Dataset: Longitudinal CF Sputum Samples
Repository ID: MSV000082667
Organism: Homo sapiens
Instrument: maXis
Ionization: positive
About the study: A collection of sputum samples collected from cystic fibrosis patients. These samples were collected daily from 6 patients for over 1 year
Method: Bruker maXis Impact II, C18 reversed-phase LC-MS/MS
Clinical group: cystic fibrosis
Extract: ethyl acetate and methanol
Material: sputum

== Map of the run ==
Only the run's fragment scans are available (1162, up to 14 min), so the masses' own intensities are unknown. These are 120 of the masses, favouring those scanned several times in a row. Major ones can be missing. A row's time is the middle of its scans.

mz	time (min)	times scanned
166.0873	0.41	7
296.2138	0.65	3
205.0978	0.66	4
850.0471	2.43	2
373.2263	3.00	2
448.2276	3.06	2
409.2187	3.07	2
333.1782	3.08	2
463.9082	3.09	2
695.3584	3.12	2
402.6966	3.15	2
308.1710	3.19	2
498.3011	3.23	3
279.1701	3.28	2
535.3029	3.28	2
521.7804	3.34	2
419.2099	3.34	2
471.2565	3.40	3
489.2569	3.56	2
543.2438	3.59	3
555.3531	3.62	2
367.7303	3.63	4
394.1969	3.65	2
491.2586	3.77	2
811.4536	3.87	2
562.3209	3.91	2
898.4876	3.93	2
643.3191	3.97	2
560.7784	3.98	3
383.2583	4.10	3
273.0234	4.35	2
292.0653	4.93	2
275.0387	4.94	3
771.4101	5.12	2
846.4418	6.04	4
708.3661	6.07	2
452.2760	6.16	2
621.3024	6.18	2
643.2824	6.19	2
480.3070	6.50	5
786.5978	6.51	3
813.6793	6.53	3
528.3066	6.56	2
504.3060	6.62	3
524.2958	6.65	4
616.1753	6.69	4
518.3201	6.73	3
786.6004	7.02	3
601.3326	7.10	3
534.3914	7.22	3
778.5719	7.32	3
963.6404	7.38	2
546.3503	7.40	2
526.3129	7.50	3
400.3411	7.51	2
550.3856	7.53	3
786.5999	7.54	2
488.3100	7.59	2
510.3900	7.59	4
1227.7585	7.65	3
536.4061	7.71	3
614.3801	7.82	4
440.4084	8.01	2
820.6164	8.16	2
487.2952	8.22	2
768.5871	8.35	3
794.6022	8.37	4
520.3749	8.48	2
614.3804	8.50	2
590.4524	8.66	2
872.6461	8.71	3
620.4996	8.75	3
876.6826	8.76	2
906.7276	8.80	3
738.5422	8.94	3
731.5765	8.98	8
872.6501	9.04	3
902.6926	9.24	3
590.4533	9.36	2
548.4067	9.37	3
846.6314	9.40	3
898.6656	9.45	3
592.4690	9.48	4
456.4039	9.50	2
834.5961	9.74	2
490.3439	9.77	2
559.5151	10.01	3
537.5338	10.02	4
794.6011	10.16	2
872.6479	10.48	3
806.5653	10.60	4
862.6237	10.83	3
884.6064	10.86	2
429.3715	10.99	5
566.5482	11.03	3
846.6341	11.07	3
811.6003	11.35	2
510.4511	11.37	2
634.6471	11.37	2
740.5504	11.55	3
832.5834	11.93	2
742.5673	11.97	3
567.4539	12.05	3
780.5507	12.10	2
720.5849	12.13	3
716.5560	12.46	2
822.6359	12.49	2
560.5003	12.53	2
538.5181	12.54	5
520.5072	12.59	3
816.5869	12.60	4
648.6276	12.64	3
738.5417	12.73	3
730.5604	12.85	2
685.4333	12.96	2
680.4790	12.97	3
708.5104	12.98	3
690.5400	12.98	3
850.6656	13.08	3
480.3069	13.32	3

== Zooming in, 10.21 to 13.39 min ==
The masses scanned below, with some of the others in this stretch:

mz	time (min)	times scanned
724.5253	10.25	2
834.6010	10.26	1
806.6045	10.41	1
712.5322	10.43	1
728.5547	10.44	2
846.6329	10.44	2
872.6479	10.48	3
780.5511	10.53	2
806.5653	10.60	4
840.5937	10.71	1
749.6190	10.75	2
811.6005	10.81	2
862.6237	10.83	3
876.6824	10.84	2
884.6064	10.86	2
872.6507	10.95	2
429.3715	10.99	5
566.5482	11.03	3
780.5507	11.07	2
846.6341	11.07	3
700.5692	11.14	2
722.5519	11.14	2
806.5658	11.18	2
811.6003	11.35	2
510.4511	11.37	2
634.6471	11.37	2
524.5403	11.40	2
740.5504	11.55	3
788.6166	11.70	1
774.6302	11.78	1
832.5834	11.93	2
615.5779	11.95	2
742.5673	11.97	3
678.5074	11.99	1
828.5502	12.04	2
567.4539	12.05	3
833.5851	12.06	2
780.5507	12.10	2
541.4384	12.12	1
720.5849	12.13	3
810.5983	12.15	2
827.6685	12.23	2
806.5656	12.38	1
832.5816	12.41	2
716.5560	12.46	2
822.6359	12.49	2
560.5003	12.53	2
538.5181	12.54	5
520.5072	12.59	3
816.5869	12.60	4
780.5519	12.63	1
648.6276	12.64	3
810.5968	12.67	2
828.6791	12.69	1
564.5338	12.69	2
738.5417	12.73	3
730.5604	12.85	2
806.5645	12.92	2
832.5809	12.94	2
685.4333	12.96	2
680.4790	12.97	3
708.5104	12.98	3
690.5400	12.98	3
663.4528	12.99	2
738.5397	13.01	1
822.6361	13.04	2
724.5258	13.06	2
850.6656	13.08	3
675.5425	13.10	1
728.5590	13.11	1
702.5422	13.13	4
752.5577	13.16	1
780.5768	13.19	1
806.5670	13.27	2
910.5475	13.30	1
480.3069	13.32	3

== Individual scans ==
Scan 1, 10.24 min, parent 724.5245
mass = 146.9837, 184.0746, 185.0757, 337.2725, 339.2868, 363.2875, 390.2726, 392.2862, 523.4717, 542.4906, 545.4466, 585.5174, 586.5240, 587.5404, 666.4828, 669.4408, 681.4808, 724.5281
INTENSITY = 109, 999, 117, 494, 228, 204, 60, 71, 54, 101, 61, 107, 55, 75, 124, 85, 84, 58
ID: Composition C41H75NO7P+; not identified further. Likely class: Glycerophospholipids.
Assigned peaks: 146.9837: C4H4O4P+; 184.0746: C5H15NO4P+; 337.2725: C21H37O3+; 363.2875: C23H39O3+; 523.4717: C33H63O4+; 586.5240: C38H68NO3+; 587.5404: C39H71O3+; 666.4828: C38H69NO6P+ loss of C3H6O; 724.5281: precursor

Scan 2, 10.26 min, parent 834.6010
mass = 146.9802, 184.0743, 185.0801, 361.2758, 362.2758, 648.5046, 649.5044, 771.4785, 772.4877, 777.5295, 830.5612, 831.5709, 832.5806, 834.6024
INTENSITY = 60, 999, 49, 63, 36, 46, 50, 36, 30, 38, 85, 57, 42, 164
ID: Likely formula C48H84NO8P ([M+H]+, ion C48H85NO8P+). Likely class: Glycerophospholipids.
Assigned peaks: 184.0743: C5H15NO4P+; 361.2758: C23H37O3+; 648.5046: C35H71NO7P+; 834.6024: precursor

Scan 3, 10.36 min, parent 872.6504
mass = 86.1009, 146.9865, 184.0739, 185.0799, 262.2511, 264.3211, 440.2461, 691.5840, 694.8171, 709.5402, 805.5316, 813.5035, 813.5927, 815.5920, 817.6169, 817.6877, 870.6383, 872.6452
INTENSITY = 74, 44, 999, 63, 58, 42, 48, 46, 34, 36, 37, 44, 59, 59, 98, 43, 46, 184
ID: Likely formula C52H90NO7P ([M+H]+, ion C52H91NO7P+). This scan alone may not settle the call.
Assigned peaks: 184.0739: C5H15NO4P+; 815.5920: C49H84O7P+ loss of C3H7N; 817.6169: C49H86O7P+ loss of C3H5N

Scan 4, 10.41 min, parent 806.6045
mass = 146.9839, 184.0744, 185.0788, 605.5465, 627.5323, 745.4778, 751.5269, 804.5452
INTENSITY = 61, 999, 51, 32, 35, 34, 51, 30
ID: Tentative composition C47H85NO7P+.
Assigned peaks: 146.9839: C4H4O4P+; 184.0744: C5H15NO4P+

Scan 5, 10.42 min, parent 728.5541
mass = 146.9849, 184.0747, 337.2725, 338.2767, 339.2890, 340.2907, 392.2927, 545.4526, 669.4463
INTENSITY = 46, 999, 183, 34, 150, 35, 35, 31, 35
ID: Composition C41H79NO7P+; not identified further. Likely class: Glycerophospholipids. This scan alone may not settle the call.
Assigned peaks: 146.9849: C4H4O4P+; 337.2725: C21H37O3+; 339.2890: C21H39O3+

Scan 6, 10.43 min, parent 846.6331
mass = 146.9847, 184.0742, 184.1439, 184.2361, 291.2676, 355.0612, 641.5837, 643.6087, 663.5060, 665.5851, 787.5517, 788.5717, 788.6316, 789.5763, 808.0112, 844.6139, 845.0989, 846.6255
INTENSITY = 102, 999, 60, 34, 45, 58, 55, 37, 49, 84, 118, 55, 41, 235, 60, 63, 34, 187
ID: Tentative composition C50H89NO7P+. This scan alone may not settle the call.
Assigned peaks: 146.9847: C4H4O4P+; 184.0742: C5H15NO4P+; 291.2676: C20H35O+; 788.6316: C48H87NO5P+ loss of C2H2O2; 789.5763: C47H82O7P+ loss of C3H7N

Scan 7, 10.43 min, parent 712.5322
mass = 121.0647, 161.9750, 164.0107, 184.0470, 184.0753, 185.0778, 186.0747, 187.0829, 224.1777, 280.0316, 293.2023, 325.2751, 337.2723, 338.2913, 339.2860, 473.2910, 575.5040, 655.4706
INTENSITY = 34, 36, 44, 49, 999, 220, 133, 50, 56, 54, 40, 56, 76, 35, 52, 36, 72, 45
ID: Tentative composition C40H75NO7P+. This scan alone may not settle the call.
Assigned peaks: 164.0107: C4H7NO4P+; 325.2751: C20H37O3+; 337.2723: C21H37O3+; 575.5040: C37H67O4+; 655.4706: C37H68O7P+ loss of C3H7N

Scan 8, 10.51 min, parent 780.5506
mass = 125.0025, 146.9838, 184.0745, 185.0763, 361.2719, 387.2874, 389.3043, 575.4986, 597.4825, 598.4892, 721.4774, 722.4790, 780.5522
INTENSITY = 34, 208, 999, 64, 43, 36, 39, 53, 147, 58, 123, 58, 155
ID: Tentative composition C42H80NNaO8P+. Likely class: Glycerophospholipids.
Assigned peaks: 721.4774: C39H71NaO8P+ loss of C3H9N; 780.5522: precursor

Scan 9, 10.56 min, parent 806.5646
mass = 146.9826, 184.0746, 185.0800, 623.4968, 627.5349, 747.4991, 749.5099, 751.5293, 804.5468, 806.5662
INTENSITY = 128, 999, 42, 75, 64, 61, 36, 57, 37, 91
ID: Likely formula C46H80NO8P ([M+H]+, ion C46H81NO8P+). Likely class: Glycerophospholipids.
Assigned peaks: 184.0746: C5H15NO4P+; 747.4991: C43H72O8P+ loss of C3H9N; 751.5293: C43H76O8P+ loss of C3H5N; 806.5662: precursor

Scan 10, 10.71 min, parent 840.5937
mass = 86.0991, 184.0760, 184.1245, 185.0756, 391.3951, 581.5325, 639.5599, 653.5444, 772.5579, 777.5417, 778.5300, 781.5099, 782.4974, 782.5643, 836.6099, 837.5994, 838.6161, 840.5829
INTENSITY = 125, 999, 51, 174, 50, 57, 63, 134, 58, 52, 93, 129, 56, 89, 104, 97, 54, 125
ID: Tentative composition C48H84NNaO7P+. Another ion of the same compound would help confirm this.
Assigned peaks: 184.0760: C12H10NO+; 781.5099: C45H75NaO7P+ loss of C3H9N; 840.5829: precursor

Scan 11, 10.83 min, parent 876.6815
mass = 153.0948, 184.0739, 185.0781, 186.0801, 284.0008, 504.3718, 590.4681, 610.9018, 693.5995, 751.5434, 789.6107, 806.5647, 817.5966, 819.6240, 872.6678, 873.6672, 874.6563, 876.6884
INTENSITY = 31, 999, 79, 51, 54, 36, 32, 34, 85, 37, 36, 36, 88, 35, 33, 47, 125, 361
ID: [M+H]+ of PC O-44:6, C52H94NO7P (rule-based lipid annotation).
Assigned peaks: 184.0739: C5H15NO4P+; 876.6884: precursor

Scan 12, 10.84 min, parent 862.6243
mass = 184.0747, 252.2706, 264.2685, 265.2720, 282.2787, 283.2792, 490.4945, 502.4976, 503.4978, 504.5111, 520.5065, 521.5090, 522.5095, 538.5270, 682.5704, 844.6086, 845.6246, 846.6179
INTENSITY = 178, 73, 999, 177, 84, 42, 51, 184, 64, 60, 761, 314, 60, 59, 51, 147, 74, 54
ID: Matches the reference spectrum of Hex2Cer 18:1;O2/16:0: C46H87NO13, ion [M+H]+. Compound class: dihexosylceramide.
Assigned peaks: 252.2706: C17H34N+; 264.2685: C18H34N+; 282.2787: C18H36NO+; 502.4976: C34H64NO+; 504.5111: C34H66NO+; 520.5065: C34H66NO2+; 538.5270: C34H68NO3+; 682.5704: C40H76NO7+

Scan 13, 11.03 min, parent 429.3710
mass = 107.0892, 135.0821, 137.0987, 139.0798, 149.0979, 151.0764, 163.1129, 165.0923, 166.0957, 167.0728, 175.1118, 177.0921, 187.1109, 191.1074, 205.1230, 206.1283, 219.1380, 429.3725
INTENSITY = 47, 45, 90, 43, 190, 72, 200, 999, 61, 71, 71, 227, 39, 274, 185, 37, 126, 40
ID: Composition C29H49O2+; not identified further. Likely class: Prenol lipids.
Assigned peaks: 135.0821: C9H11O+; 149.0979: C10H13O+; 151.0764: C9H11O2+; 163.1129: C11H15O+; 165.0923: C10H13O2+; 175.1118: C12H15O+; 177.0921: C11H13O2+; 191.1074: C12H15O2+; 205.1230: C13H17O2+; 219.1380: C14H19O2+; 429.3725: precursor
Possible structures (probability): Cc1c(C)c2c(c(C)c1O)C=CC(C)(CCCC(C)CCCC(C)CCCC(C)C)O2 as [M+H]+: 0.12; Tocopherylquinone, CC1=C(C)C(=O)C(CCC(C)(O)CCCC(C)CCCC(C)CCCC(C)C)=C(C)C1=O as [M+H-H2O]+: 0.09; Cc1c(C)c2c(c(C)c1O)CCC(C)(CCCC(C)CCCC(C)CCCC(C)(C)O)O2 as [M+H-H2O]+: 0.04; 13-hydroxy-alpha-tocopherol, Cc1c(C)c2c(c(C)c1O)CCC(C)(CCCC(C)CCCC(C)CCCC(C)CO)O2 as [M+H-H2O]+: 0.03; none of these: 0.72

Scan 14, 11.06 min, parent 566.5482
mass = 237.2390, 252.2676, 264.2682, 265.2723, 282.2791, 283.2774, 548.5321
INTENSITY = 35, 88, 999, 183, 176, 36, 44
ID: Cer 18:1;O2/18:0, C36H71NO3, [M+H]+; ceramide by its class-specific fragments.
Assigned peaks: 252.2676: C17H34N+; 264.2682: C18H34N+; 282.2791: C18H36NO+

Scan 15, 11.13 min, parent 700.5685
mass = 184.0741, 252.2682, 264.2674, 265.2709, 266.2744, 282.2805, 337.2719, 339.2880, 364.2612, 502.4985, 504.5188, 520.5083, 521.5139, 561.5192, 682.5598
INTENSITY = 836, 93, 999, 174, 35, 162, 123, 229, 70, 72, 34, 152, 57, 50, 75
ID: Fragments are those of a hexosylceramide. Mass fits HexCer 18:1;O2/16:0, C40H77NO8, as [M+H]+.
Assigned peaks: 252.2682: C17H34N+; 264.2674: C18H34N+; 282.2805: C18H36NO+; 337.2719: C21H37O3+; 339.2880: C21H39O3+; 502.4985: C34H64NO+; 520.5083: C34H66NO2+; 682.5598: C40H76NO7+ loss of H2O

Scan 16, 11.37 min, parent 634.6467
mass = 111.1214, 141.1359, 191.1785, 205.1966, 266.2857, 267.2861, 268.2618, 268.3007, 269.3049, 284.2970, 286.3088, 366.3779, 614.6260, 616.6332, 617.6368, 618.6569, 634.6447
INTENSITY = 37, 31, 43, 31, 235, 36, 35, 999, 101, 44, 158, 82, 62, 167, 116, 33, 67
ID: Likely formula C42H83NO2 ([M+H]+, ion C42H84NO2+).
Assigned peaks: 191.1785: C14H23+; 266.2857: C18H36N+; 268.3007: C18H38N+; 284.2970: C18H38NO+; 286.3088: C18H40NO+; 366.3779: C24H48NO+

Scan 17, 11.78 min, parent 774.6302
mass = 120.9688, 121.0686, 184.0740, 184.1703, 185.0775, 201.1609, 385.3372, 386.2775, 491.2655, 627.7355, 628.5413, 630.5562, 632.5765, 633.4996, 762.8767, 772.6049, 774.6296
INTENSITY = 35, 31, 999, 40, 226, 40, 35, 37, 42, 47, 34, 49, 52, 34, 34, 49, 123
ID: Likely the lipid PC O-36:1 (C44H88NO7P, [M+H]+).
Assigned peaks: 184.0740: C5H15NO4P+; 630.5562: C37H77NO4P+; 632.5765: C37H79NO4P+

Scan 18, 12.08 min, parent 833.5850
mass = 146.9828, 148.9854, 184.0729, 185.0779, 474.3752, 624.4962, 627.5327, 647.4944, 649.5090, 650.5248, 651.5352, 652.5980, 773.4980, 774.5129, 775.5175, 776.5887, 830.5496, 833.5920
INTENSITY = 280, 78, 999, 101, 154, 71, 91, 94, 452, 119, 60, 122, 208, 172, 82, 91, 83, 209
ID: A weak lead: PC 40:7, C48H82NO8P, [M+H]+. What was isolated is the M+1 isotope of that ion.

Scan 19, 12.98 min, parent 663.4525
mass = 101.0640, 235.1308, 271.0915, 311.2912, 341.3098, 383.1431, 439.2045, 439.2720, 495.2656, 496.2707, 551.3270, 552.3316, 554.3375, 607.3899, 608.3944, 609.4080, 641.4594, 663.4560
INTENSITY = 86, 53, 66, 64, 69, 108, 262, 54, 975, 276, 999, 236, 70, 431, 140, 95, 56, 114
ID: [M+H]+ of Tris(2,4-di-tert-butylphenyl)phosphate (C42H63O4P); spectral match. CC(C)(C)c1ccc(OP(=O)(Oc2ccc(C(C)(C)C)cc2C(C)(C)C)Oc2ccc(C(C)(C)C)cc2C(C)(C)C)c(C(C)(C)C)c1. Belongs to Organic acids and derivatives / Organic phosphoric acids and derivatives.
Assigned peaks: 383.1431: C22H24O4P+; 439.2045: C26H32O4P+; 495.2656: C30H40O4P+; 551.3270: C34H48O4P+; 607.3899: C38H56O4P+ loss of C4H8; 663.4560: precursor

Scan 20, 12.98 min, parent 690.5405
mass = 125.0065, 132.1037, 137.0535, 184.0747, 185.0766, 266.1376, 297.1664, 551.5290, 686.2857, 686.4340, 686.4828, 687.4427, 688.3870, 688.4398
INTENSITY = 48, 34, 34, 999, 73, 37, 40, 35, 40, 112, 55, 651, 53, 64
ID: Level 3: PC O-30:1 | C38H76NO7P | [M+H]+.

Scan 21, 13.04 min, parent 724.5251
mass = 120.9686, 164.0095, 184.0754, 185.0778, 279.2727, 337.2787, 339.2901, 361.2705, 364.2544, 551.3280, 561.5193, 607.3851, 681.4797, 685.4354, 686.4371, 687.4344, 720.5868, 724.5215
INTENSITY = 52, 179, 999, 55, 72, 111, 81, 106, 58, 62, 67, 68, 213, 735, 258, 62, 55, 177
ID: Composition C39H76NNaO7P+; not identified further. Likely class: Glycerophospholipids. Another ion of the same compound would help confirm this.
Assigned peaks: 120.9686: C2H2O4P+; 164.0095: C2H8NNaO4P+; 681.4797: C37H71NaO7P+ loss of C2H5N; 724.5215: precursor

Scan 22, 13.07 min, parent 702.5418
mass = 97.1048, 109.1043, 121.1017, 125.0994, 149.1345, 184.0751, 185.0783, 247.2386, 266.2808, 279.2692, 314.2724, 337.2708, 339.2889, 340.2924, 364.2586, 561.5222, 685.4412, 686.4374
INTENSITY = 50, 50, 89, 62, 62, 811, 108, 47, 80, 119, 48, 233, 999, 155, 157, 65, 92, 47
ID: Composition C39H77NO7P+; not identified further. Likely class: Glycerophospholipids.
Assigned peaks: 121.1017: C9H13+; 149.1345: C11H17+; 279.2692: C19H35O+; 314.2724: C18H36NO3+; 339.2889: C21H39O3+

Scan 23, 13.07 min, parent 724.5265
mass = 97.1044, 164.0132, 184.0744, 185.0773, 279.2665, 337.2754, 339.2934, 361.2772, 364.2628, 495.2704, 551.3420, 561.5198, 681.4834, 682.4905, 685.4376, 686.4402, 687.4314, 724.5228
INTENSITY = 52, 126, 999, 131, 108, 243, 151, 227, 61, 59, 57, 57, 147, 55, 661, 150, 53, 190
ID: Composition C39H76NNaO7P+; not identified further. Likely class: Glycerophospholipids. Another ion of the same compound would help confirm this.
Assigned peaks: 279.2665: C17H36NaO+; 361.2772: C23H37O3+; 681.4834: C37H71NaO7P+ loss of C2H5N; 724.5228: precursor

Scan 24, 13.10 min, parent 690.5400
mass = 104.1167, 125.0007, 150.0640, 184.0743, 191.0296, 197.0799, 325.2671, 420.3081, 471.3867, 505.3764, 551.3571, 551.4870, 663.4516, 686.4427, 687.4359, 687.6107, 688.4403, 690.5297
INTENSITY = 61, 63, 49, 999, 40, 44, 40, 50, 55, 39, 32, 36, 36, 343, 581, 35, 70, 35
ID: Lipid: PC O-30:1 (C38H76NO7P, [M+H]+).
Assigned peaks: 125.0007: C2H6O4P+; 184.0743: C5H15NO4P+; 197.0799: C10H13O4+

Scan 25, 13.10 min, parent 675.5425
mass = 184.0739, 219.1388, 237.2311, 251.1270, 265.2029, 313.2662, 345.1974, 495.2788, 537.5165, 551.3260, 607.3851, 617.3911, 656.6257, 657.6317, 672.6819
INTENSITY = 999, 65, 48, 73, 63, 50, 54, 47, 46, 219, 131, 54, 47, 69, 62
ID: Fragments are those of a sphingomyelin. Mass fits SM 32:1;O2, C37H75N2O6P, as [M+H]+.
Assigned peaks: 184.0739: C5H15NO4P+; 219.1388: C14H19O2+

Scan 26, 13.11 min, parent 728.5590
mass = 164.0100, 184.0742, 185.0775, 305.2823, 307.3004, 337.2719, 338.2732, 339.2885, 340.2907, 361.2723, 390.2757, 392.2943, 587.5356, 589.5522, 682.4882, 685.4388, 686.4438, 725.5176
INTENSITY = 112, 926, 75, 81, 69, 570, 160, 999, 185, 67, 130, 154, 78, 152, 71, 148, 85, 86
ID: Composition C41H79NO7P+; not identified further. Likely class: Glycerophospholipids.
Assigned peaks: 164.0100: C4H7NO4P+; 184.0742: C5H15NO4P+; 305.2823: C21H37O+; 307.3004: C21H39O+; 337.2719: C21H37O3+; 339.2885: C21H39O3+; 361.2723: C23H37O3+; 390.2757: C20H41NO4P+

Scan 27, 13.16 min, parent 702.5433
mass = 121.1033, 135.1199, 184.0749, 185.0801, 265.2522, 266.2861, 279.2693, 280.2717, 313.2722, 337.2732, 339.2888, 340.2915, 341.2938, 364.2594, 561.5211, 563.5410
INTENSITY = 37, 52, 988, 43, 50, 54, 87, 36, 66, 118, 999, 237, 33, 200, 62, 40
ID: Composition C39H77NO7P+; not identified further. Likely class: Glycerophospholipids.
Assigned peaks: 265.2522: C18H33O+; 266.2861: C18H36N+; 279.2693: C19H35O+; 313.2722: C19H37O3+; 337.2732: C21H37O3+; 339.2888: C21H39O3+; 364.2594: C18H39NO4P+; 563.5410: C37H71O3+

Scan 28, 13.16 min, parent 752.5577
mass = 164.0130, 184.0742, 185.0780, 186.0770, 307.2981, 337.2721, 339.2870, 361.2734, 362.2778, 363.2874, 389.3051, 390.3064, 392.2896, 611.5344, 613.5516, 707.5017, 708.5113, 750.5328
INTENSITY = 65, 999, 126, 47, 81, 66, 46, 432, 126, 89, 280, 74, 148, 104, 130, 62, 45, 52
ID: Composition C43H79NO7P+; not identified further. Likely class: Glycerophospholipids.
Assigned peaks: 184.0742: C5H15NO4P+; 307.2981: C21H39O+; 337.2721: C21H37O3+; 361.2734: C23H37O3+; 363.2874: C23H39O3+; 389.3051: C25H41O3+; 707.5017: C41H72O7P+ loss of C2H7N

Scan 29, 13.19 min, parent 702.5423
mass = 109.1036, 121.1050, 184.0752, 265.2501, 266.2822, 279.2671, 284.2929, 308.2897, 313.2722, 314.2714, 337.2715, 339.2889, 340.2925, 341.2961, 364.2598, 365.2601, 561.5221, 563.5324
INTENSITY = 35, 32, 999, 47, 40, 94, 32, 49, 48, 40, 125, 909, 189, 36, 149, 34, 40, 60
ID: Composition C39H77NO7P+; not identified further. Likely class: Glycerophospholipids.
Assigned peaks: 279.2671: C19H35O+; 313.2722: C19H37O3+; 339.2889: C21H39O3+; 364.2598: C18H39NO4P+

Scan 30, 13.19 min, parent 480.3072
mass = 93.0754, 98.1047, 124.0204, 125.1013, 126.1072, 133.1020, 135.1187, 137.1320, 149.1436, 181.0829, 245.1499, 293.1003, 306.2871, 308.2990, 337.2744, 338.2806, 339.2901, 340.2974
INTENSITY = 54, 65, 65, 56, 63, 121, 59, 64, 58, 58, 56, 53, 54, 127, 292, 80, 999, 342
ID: lysophosphatidylethanolamine; LPE 18:1; C23H46NO7P; [M+H]+. Double-bond position and branching are not determined.
Assigned peaks: 133.1020: C10H13+; 135.1187: C10H15+; 137.1320: C10H17+; 308.2990: C20H38NO+; 337.2744: C21H37O3+; 339.2901: C21H39O3+

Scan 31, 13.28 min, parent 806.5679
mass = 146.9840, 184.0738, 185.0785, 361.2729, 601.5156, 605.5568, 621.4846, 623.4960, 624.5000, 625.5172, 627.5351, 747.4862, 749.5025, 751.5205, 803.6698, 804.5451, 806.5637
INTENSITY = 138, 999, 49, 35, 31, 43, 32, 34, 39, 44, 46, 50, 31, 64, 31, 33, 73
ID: Likely formula C46H80NO8P ([M+H]+, ion C46H81NO8P+). Likely class: Glycerophospholipids.
Assigned peaks: 146.9840: C4H4O4P+; 184.0738: C5H15NO4P+; 605.5568: C39H73O4+; 806.5637: precursor

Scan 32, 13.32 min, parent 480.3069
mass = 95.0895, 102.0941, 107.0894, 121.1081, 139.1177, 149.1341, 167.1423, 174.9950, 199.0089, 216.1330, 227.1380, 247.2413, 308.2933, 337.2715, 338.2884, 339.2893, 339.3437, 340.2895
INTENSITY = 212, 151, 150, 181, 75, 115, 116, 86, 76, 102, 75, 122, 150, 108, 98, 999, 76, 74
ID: lysophosphatidylethanolamine; LPE 18:1; C23H46NO7P; [M+H]+.
Assigned peaks: 149.1341: C11H17+; 167.1423: C11H19O+; 247.2413: C18H31+; 308.2933: C20H38NO+; 339.2893: C21H39O3+

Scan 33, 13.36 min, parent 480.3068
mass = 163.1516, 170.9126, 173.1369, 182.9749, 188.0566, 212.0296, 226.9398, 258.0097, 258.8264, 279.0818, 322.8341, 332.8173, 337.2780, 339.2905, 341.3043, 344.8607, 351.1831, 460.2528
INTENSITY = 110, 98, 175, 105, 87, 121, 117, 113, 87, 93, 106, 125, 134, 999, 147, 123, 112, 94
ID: [M+H]+ of LPE 18:1, C23H46NO7P (rule-based lipid annotation).
Assigned peaks: 337.2780: C21H37O3+; 339.2905: C21H39O3+; 341.3043: C21H41O3+

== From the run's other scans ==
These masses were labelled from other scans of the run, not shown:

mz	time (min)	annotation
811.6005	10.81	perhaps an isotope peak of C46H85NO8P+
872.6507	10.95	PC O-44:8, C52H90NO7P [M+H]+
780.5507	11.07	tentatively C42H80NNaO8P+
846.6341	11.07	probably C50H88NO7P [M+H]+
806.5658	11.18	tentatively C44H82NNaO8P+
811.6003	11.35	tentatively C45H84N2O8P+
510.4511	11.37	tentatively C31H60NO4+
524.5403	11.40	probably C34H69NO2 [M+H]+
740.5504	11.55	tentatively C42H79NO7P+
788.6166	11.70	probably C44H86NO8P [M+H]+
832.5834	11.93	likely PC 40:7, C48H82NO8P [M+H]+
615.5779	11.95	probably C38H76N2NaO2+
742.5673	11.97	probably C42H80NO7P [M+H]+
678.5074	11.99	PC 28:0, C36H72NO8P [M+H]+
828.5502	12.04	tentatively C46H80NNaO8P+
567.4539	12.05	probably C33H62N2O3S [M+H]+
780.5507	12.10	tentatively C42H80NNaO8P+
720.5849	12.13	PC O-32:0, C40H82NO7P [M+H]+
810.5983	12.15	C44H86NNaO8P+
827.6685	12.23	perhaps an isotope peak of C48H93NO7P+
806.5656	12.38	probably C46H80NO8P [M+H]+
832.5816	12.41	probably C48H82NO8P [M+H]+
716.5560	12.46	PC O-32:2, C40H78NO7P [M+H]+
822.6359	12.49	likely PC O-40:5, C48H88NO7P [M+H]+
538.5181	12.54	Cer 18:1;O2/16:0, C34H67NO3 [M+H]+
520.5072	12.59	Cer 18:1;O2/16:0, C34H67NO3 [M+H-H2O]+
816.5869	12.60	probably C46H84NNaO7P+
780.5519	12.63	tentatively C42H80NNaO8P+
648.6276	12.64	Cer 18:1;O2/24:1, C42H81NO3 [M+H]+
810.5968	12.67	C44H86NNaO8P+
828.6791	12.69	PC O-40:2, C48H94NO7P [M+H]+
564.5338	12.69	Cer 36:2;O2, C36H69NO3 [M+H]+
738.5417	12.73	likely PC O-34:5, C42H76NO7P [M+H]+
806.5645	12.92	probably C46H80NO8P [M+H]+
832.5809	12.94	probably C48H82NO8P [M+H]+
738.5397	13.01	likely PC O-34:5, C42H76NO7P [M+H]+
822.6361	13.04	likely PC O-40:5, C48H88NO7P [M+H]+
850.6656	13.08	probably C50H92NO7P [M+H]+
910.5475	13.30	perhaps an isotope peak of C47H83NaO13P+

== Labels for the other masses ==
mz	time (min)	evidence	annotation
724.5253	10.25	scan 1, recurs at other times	C41H75NO7P+ (perhaps background, or a peak's tail)
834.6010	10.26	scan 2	probably C48H84NO8P [M+H]+
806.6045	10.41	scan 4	tentatively C47H85NO7P+
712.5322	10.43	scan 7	tentatively C40H75NO7P+
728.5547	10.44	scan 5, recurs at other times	probably C41H79NO7P+ (perhaps background, or a peak's tail)
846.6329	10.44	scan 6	tentatively C50H89NO7P+
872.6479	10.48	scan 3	probably C52H90NO7P [M+H]+
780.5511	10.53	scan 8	tentatively C42H80NNaO8P+
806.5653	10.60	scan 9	probably C46H80NO8P [M+H]+
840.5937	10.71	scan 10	tentatively C48H84NNaO7P+
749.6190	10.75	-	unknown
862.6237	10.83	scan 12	putatively Hex2Cer 18:1;O2/16:0, C46H87NO13 [M+H]+
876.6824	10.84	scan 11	PC O-44:6, C52H94NO7P [M+H]+
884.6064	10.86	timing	probably [M+Na]+ of the molecule that gives 862.6237 (putatively Hex2Cer 18:1;O2/16:0)
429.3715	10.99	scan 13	C29H49O2+
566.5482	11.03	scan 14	Cer 18:1;O2/18:0, C36H71NO3 [M+H]+
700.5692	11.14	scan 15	HexCer 18:1;O2/16:0, C40H77NO8 [M+H]+
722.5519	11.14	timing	probably [M+Na]+ of the molecule that gives 700.5692 (HexCer 18:1;O2/16:0)
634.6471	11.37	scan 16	probably C42H83NO2 [M+H]+
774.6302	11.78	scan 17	likely PC O-36:1, C44H88NO7P [M+H]+
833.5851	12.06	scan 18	perhaps an isotope peak of C48H83NO8P+
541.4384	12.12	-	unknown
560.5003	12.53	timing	probably [M+Na]+ of the molecule that gives 538.5181 (Cer 18:1;O2/16:0)
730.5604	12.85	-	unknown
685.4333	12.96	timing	probably [M+Na]+ of the molecule that gives 663.4528 (putatively Tris(2,4-di-tert-butylphenyl)phosphate), usually a lab contaminant
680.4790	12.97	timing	probably [M+NH4]+ of the molecule that gives 663.4528 (putatively Tris(2,4-di-tert-butylphenyl)phosphate), usually a lab contaminant
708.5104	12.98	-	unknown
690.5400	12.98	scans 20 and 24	PC O-30:1, C38H76NO7P [M+H]+
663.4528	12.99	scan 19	putatively Tris(2,4-di-tert-butylphenyl)phosphate, C42H63O4P [M+H]+, usually a lab contaminant
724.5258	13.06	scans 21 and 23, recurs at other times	probably C39H76NNaO7P+ (perhaps background, or a peak's tail)
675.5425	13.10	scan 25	SM 32:1;O2, C37H75N2O6P [M+H]+
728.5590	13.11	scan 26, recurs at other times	C41H79NO7P+ (perhaps background, or a peak's tail)
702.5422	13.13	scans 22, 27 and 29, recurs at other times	C39H77NO7P+ (perhaps background, or a peak's tail)
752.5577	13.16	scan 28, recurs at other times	C43H79NO7P+ (perhaps background, or a peak's tail)
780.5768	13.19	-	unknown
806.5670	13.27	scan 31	probably C46H80NO8P [M+H]+
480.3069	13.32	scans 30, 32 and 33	LPE 18:1, C23H46NO7P [M+H]+

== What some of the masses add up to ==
- At 10.83 min, 2 masses probably come from one molecule, putatively Hex2Cer 18:1;O2/16:0 (C46H87NO13): 862.6237 [M+H]+ and 884.6064 [M+Na]+.
- At 11.14 min, 2 masses probably come from one molecule, HexCer 18:1;O2/16:0 (C40H77NO8): 700.5692 [M+H]+ and 722.5519 [M+Na]+.
- At 12.54 min, 2 masses probably come from one molecule, Cer 18:1;O2/16:0 (C34H67NO3): 538.5181 [M+H]+ and 560.5003 [M+Na]+.
- At 12.99 min, 3 masses probably come from one molecule, putatively Tris(2,4-di-tert-butylphenyl)phosphate (C42H63O4P), usually a lab contaminant: 663.4528 [M+H]+, 685.4333 [M+Na]+ and 680.4790 [M+NH4]+.